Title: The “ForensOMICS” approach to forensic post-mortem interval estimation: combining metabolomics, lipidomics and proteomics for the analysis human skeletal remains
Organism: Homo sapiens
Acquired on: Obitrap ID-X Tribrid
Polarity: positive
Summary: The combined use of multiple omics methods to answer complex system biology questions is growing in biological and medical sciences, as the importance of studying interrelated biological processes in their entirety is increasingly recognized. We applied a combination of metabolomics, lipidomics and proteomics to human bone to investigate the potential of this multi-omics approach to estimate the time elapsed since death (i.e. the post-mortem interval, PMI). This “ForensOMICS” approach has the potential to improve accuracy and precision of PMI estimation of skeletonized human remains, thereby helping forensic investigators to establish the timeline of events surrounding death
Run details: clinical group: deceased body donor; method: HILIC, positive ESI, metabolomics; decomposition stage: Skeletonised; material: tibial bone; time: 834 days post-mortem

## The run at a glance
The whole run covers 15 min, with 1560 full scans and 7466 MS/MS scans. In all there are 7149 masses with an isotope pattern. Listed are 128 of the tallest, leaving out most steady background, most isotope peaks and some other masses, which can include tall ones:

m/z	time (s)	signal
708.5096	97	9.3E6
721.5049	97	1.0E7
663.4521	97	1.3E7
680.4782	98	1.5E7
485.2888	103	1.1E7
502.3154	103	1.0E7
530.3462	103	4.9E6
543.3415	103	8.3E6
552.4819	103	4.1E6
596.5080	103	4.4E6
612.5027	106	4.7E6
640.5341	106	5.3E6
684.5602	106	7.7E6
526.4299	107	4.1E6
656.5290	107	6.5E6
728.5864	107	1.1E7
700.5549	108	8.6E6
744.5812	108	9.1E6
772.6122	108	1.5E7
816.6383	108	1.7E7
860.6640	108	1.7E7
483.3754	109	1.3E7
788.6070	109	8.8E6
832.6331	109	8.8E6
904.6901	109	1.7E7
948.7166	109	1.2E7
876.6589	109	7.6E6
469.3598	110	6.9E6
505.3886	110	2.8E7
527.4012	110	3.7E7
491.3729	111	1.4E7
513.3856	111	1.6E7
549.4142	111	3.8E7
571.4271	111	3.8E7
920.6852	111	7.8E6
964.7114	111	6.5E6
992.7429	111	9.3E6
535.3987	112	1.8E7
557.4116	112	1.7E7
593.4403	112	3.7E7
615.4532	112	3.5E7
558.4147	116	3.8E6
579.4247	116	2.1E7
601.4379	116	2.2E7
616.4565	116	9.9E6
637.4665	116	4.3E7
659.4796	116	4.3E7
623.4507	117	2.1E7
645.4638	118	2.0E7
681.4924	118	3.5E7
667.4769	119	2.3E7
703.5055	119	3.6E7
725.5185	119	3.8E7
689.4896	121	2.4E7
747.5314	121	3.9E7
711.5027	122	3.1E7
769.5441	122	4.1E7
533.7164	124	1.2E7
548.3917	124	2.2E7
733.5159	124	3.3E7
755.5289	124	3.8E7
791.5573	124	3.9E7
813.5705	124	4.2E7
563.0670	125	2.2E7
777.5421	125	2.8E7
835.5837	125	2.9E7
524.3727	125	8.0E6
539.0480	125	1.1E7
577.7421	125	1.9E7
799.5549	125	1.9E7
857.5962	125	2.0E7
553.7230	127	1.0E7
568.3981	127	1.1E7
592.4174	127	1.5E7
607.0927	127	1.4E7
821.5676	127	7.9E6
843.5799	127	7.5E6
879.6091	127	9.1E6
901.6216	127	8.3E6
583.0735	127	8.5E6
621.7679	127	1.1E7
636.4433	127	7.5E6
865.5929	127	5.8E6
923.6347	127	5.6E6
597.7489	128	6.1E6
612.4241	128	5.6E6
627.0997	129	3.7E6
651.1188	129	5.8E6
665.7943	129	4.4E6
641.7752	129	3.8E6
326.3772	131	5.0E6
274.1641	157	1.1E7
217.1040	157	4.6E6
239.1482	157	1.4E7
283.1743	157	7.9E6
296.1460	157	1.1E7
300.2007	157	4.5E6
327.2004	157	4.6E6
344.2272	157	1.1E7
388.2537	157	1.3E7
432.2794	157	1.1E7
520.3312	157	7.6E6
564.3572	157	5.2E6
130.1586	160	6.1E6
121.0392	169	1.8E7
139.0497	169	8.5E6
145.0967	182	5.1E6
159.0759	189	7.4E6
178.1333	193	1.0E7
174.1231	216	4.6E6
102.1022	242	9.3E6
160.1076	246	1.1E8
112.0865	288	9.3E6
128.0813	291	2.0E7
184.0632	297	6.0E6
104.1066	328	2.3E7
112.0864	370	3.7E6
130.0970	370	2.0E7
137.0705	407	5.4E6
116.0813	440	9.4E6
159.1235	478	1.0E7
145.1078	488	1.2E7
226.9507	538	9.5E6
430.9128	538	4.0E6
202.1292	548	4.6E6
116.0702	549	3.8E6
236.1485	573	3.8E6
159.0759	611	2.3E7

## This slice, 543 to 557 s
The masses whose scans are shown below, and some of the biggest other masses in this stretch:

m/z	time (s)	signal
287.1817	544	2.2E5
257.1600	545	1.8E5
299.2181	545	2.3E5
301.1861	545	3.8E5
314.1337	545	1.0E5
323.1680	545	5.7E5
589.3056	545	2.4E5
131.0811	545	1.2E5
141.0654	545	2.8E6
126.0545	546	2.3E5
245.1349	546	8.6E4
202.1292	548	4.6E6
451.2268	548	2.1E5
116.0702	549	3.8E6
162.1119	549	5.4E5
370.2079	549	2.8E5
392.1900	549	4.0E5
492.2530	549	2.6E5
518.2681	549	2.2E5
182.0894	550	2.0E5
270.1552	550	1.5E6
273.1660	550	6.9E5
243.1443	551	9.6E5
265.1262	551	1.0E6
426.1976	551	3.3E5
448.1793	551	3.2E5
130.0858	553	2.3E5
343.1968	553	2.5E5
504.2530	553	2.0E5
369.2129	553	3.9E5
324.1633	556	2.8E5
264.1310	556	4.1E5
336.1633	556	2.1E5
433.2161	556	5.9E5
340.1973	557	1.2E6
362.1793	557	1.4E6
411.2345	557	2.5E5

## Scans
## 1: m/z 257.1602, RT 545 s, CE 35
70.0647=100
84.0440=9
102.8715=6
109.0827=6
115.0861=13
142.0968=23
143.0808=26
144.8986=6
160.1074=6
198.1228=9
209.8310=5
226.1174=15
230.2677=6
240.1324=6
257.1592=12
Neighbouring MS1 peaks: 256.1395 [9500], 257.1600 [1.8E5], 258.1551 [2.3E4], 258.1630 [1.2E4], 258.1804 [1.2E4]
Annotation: Likely formula C11H20N4O3 ([M+H]+, ion C11H21N4O3+). (p = 0.98).
Structure candidates for C11H20N4O3 [M+H]+, most likely first:
- N-methyl-2-(pyrrolidine-2-carbonylamino)pentanediamide, CNC(=O)C(CCC(N)=O)NC(=O)C1CCCN1 (in silico), p=24%
- not listed, p=76%
Peak assignments:
- 70.0647: C4H8N+
- 84.0440: C4H6NO+
- 115.0861: C5H11N2O+
- 142.0968: C6H12N3O+
- 143.0808: C6H11N2O2+
- 160.1074: C6H14N3O2+ (C5H7NO lost)
- 198.1228: C9H16N3O2+ (C2H5NO lost)
- 226.1174: C10H16N3O3+ (CH5N lost)
- 240.1324: C11H18N3O3+ (NH3 lost)
- 257.1592: C11H21N4O3+ precursor

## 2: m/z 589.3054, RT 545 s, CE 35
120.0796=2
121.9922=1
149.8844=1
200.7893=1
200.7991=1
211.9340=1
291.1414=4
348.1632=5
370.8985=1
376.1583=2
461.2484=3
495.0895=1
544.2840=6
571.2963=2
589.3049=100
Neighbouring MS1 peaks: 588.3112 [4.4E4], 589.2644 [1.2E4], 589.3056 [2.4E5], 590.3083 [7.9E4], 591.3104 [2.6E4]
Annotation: Losses from the precursor: CH3NO to 544.2840.

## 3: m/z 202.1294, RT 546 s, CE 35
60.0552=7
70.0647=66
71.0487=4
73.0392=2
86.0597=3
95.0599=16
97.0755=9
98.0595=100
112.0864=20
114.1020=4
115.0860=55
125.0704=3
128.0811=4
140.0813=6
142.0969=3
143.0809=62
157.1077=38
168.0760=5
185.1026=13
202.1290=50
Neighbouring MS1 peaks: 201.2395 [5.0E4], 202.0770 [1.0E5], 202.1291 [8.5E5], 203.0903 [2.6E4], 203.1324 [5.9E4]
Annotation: Likely formula C7H15N5O2 ([M+H]+, ion C7H16N5O2+). (p = 0.99).
Structure candidates for C7H15N5O2 [M+H]+, most likely first:
- NC(N)=NCCCC(N)C(=O)NC=O (in silico), p=8%
- 5-(diaminomethylideneamino)-2-formamidopentanamide, NC(=O)C(CCCN=C(N)N)NC=O (in silico), p=7%
- 2-(diaminomethylideneamino)-5-formamidopentanamide, NC(=O)C(CCCNC=O)N=C(N)N, p=3%
- not listed, p=82%
Peak assignments:
- 70.0647: C4H8N+
- 95.0599: C5H7N2+
- 97.0755: C5H9N2+
- 98.0595: C5H8NO+
- 112.0864: C5H10N3+ (C2H6N2O2 lost)
- 114.1020: C5H12N3+ (C2H4N2O2 lost)
- 115.0860: C5H11N2O+ (C2H5N3O lost)
- 140.0813: C6H10N3O+ (CH6N2O lost)
- 143.0809: C6H11N2O2+ (CH5N3 lost)
- 157.1077: C6H13N4O+ (CH3NO lost)
- 185.1026: C7H13N4O2+ (NH3 lost)
- 202.1290: C7H16N5O2+ precursor

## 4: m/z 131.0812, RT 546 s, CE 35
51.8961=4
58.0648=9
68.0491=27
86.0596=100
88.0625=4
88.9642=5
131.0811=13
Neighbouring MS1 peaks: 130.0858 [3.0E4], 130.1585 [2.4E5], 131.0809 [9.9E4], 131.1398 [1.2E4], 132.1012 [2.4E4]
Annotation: Likely formula C5H10N2O2 ([M+H]+, ion C5H11N2O2+). (p = 0.98).
Structure candidates for C5H10N2O2 [M+H]+, most likely first:
- 4-hydroxypyrrolidine-2-carboxamide, NC(=O)C1CC(O)CN1, p=28%
- N-(3-hydroxypyrrolidin-2-yl)formamide, O=CNC1NCCC1O, p=3%
- not listed, p=69%
Peak assignments:
- 58.0648: C3H8N+ (C2H3NO2 lost)
- 68.0491: C4H6N+ (CH5NO2 lost)
- 86.0596: C4H8NO+ (CH3NO lost)
- 131.0811: C5H11N2O2+ precursor

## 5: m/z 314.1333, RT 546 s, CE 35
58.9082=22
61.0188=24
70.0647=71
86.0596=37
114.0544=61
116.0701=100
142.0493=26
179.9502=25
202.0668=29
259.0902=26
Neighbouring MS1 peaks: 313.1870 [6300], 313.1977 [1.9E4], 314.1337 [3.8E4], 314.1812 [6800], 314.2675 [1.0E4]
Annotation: Likely formula C13H19N3O6 ([M+H]+, ion C13H20N3O6+). (p = 0.93).
Peak assignments:
- 70.0647: C4H8N+
- 86.0596: C4H8NO+
- 114.0544: C5H8NO2+
- 116.0701: C5H10NO2+
- 142.0493: C6H8NO3+
- 259.0902: C10H15N2O6+ (C3H5N lost)

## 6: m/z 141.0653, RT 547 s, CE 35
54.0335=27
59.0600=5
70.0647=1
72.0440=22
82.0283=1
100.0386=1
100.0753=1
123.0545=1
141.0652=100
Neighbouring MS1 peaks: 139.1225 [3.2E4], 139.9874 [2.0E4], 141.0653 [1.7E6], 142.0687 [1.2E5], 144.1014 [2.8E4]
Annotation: The ion is C6H9N2O2+. (p = 1.00).
Peak assignments:
- 54.0335: C3H4N+ (C3H5NO2 lost)
- 59.0600: C2H7N2+ (C4H2O2 lost)
- 72.0440: C3H6NO+ (C3H3NO lost)
- 123.0545: C6H7N2O+ (H2O lost)
- 141.0652: C6H9N2O2+ precursor

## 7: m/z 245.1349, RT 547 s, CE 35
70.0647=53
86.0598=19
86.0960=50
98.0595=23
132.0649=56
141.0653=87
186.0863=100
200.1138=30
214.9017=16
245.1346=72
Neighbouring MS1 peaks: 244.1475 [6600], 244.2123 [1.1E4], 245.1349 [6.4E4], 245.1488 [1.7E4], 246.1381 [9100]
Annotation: Losses from the precursor: CH3NO to 200.1138.

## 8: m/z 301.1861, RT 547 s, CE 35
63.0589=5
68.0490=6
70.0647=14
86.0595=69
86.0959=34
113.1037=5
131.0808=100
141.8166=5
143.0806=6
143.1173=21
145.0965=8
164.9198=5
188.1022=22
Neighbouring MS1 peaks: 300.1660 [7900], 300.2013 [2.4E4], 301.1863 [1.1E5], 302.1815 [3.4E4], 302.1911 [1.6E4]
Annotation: Likely formula C13H24N4O4 ([M+H]+, ion C13H25N4O4+). (p = 0.98).
Structure candidates for C13H24N4O4 [M+H]+, most likely first:
- CC(C)CC(N)C(=O)NCC(=O)N1CC(O)CC1C(N)=O (in silico), p=14%
- CCC(C)C(N)C(=O)NCC(=O)N1CC(O)CC1C(N)=O (in silico), p=8%
- not listed, p=78%
Peak assignments:
- 68.0490: C4H6N+
- 70.0647: C4H8N+
- 86.0595: C4H8NO+
- 86.0959: C5H12N+
- 131.0808: C5H11N2O2+
- 143.0806: C6H11N2O2+
- 143.1173: C7H15N2O+
- 145.0965: C6H13N2O2+
- 188.1022: C7H14N3O3+

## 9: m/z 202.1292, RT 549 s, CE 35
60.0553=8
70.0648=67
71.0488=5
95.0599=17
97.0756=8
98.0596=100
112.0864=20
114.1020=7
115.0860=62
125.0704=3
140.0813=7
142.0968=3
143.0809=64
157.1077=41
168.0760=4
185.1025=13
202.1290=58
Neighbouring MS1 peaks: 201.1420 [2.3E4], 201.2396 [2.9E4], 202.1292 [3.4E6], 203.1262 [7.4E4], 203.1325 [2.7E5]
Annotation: Likely formula C7H15N5O2 ([M+H]+, ion C7H16N5O2+). (p = 0.99).
Structure candidates for C7H15N5O2 [M+H]+, most likely first:
- NC(N)=NCCCC(N)C(=O)NC=O (in silico), p=8%
- 5-(diaminomethylideneamino)-2-formamidopentanamide, NC(=O)C(CCCN=C(N)N)NC=O (in silico), p=7%
- 2-(diaminomethylideneamino)-5-formamidopentanamide, NC(=O)C(CCCNC=O)N=C(N)N, p=3%
- not listed, p=82%
Peak assignments:
- 70.0648: C4H8N+
- 71.0488: C4H7O+
- 95.0599: C5H7N2+
- 97.0756: C5H9N2+
- 98.0596: C5H8NO+
- 112.0864: C5H10N3+ (C2H6N2O2 lost)
- 114.1020: C5H12N3+ (C2H4N2O2 lost)
- 115.0860: C5H11N2O+ (C2H5N3O lost)
- 140.0813: C6H10N3O+ (CH6N2O lost)
- 143.0809: C6H11N2O2+ (CH5N3 lost)
- 157.1077: C6H13N4O+ (CH3NO lost)
- 185.1025: C7H13N4O2+ (NH3 lost)
- 202.1290: C7H16N5O2+ precursor

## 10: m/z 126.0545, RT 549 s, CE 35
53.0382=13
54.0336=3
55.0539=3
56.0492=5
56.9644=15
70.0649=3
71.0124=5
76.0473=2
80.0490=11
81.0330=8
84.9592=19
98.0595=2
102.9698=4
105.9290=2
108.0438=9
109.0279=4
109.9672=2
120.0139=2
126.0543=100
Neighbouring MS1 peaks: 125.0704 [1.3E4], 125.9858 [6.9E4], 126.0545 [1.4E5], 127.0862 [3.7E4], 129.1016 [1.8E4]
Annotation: The ion is C6H8NO2+. Possibly formed in the source. (p = 0.98).
Peak assignments:
- 53.0382: C4H5+ (C2H3NO2 lost)
- 54.0336: C3H4N+ (C3H4O2 lost)
- 55.0539: C4H7+ (C2HNO2 lost)
- 56.0492: C3H6N+ (C3H2O2 lost)
- 70.0649: C4H8N+ (C2O2 lost)
- 71.0124: C3H3O2+ (C3H5N lost)
- 80.0490: C5H6N+ (CH2O2 lost)
- 81.0330: C5H5O+ (CH3NO lost)
- 98.0595: C5H8NO+ (CO lost)
- 108.0438: C6H6NO+ (H2O lost)
- 109.0279: C6H5O2+ (NH3 lost)
- 126.0543: C6H8NO2+ precursor

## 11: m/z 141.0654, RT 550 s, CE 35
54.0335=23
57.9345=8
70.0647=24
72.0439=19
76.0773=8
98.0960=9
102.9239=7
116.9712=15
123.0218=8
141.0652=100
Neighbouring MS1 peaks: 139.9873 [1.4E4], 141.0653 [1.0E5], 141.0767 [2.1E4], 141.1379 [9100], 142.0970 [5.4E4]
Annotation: The ion is C6H9N2O2+. (p = 0.99).
Peak assignments:
- 54.0335: C3H4N+ (C3H5NO2 lost)
- 70.0647: C4H8N+ (C2HNO2 lost)
- 72.0439: C3H6NO+ (C3H3NO lost)
- 141.0652: C6H9N2O2+ precursor

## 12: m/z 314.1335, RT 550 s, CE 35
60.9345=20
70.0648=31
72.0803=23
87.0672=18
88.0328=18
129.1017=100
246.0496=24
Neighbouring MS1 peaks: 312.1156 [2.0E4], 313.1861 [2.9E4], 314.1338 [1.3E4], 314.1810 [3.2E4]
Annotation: Tentative composition C13H20N3O6+. This scan alone may not settle the call. (p = 0.72) The spectrum may be mixed.
Peak assignments:
- 70.0648: C4H8N+
- 72.0803: C4H10N+
- 129.1017: C6H13N2O+

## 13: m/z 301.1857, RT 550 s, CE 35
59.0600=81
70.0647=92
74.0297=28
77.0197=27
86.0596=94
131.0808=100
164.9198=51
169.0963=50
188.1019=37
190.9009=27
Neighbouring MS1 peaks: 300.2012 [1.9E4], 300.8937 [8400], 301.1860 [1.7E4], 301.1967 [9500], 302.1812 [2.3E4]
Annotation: Tentative composition C13H25N4O4+. (p = 0.80) The spectrum may be mixed.
Peak assignments:
- 59.0600: C2H7N2+
- 70.0647: C4H8N+
- 86.0596: C4H8NO+
- 131.0808: C5H11N2O2+
- 169.0963: C8H13N2O2+
- 188.1019: C7H14N3O3+

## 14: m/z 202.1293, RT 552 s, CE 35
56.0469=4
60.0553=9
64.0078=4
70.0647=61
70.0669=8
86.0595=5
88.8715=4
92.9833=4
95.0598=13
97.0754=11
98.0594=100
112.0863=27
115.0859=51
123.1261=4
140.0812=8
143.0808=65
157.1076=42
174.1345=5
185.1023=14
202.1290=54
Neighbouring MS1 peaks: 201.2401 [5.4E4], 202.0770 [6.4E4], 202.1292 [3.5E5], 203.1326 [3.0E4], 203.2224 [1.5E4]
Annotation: Likely formula C7H15N5O2 ([M+H]+, ion C7H16N5O2+). (p = 0.98). Class: Carboxylic acids and derivatives.
Structure candidates for C7H15N5O2 [M+H]+, most likely first:
- NC(N)=NCCCC(N)C(=O)NC=O (in silico), p=8%
- 5-(diaminomethylideneamino)-2-formamidopentanamide, NC(=O)C(CCCN=C(N)N)NC=O (in silico), p=7%
- 2-(diaminomethylideneamino)-5-formamidopentanamide, NC(=O)C(CCCNC=O)N=C(N)N, p=3%
- not listed, p=82%
Peak assignments:
- 70.0647: C4H8N+
- 86.0595: C4H8NO+
- 95.0598: C5H7N2+
- 97.0754: C5H9N2+
- 98.0594: C5H8NO+
- 112.0863: C5H10N3+ (C2H6N2O2 lost)
- 115.0859: C5H11N2O+ (C2H5N3O lost)
- 140.0812: C6H10N3O+ (CH6N2O lost)
- 143.0808: C6H11N2O2+ (CH5N3 lost)
- 157.1076: C6H13N4O+ (CH3NO lost)
- 174.1345: C6H16N5O+ (CO lost)
- 185.1023: C7H13N4O2+ (NH3 lost)
- 202.1290: C7H16N5O2+ precursor

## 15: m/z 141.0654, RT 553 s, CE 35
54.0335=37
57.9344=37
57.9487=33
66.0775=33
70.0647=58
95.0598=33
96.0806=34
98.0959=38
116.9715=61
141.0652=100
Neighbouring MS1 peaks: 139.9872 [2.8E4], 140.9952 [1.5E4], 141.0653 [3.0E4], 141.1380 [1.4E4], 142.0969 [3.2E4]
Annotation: Tentative composition C6H9N2O2+. The spectrum may be mixed.

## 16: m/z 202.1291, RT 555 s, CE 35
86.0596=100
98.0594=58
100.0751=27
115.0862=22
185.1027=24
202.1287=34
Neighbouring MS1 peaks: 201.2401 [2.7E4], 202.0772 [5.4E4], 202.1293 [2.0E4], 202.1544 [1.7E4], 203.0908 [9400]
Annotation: The ion is C7H16N5O2+. (p = 0.95).
Peak assignments:
- 86.0596: C4H8NO+
- 98.0594: C5H8NO+
- 100.0751: C5H10NO+
- 115.0862: C5H11N2O+ (C2H5N3O lost)
- 185.1027: C7H13N4O2+ (NH3 lost)
- 202.1287: C7H16N5O2+ precursor

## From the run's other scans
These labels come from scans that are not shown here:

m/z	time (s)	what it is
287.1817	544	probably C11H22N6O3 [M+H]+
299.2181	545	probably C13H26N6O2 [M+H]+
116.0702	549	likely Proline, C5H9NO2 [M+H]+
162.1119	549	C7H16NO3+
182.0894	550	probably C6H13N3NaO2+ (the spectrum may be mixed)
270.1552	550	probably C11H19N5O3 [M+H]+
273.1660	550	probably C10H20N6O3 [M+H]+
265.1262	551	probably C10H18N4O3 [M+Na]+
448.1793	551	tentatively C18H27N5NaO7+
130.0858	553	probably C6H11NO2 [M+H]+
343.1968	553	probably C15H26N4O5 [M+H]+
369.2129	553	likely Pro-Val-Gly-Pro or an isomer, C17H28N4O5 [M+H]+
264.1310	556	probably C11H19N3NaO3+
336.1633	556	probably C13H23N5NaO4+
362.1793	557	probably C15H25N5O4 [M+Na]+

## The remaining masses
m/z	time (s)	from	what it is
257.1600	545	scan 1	probably C11H20N4O3 [M+H]+
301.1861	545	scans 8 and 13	probably C13H24N4O4 [M+H]+
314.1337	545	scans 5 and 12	probably C13H19N3O6 [M+H]+
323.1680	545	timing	probably [M+Na]+ of the molecule that gives 301.1861 (C13H24N4O4)
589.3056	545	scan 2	no label
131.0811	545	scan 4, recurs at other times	probably C5H10N2O2 [M+H]+ (perhaps background, or a peak's tail)
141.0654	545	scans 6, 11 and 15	C6H9N2O2+
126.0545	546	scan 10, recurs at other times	C6H8NO2+ (perhaps background, or a peak's tail)
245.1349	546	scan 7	no label
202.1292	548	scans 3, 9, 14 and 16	probably C7H15N5O2 [M+H]+
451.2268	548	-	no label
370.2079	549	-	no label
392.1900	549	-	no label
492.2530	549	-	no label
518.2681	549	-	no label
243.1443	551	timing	probably [M+H]+ of the molecule that gives 265.1262 (C10H18N4O3)
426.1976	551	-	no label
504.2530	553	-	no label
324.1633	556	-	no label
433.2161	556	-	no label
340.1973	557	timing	probably [M+H]+ of the molecule that gives 362.1793 (C15H25N5O4)
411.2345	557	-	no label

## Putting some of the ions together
- At 545 s, 2 masses probably come from one molecule, C13H24N4O4: 301.1861 [M+H]+ and 323.1680 [M+Na]+.
- At 551 s, 2 masses probably come from one molecule, C10H18N4O3: 265.1262 [M+Na]+ and 243.1443 [M+H]+.
- At 557 s, 2 masses probably come from one molecule, C15H25N5O4: 362.1793 [M+Na]+ and 340.1973 [M+H]+.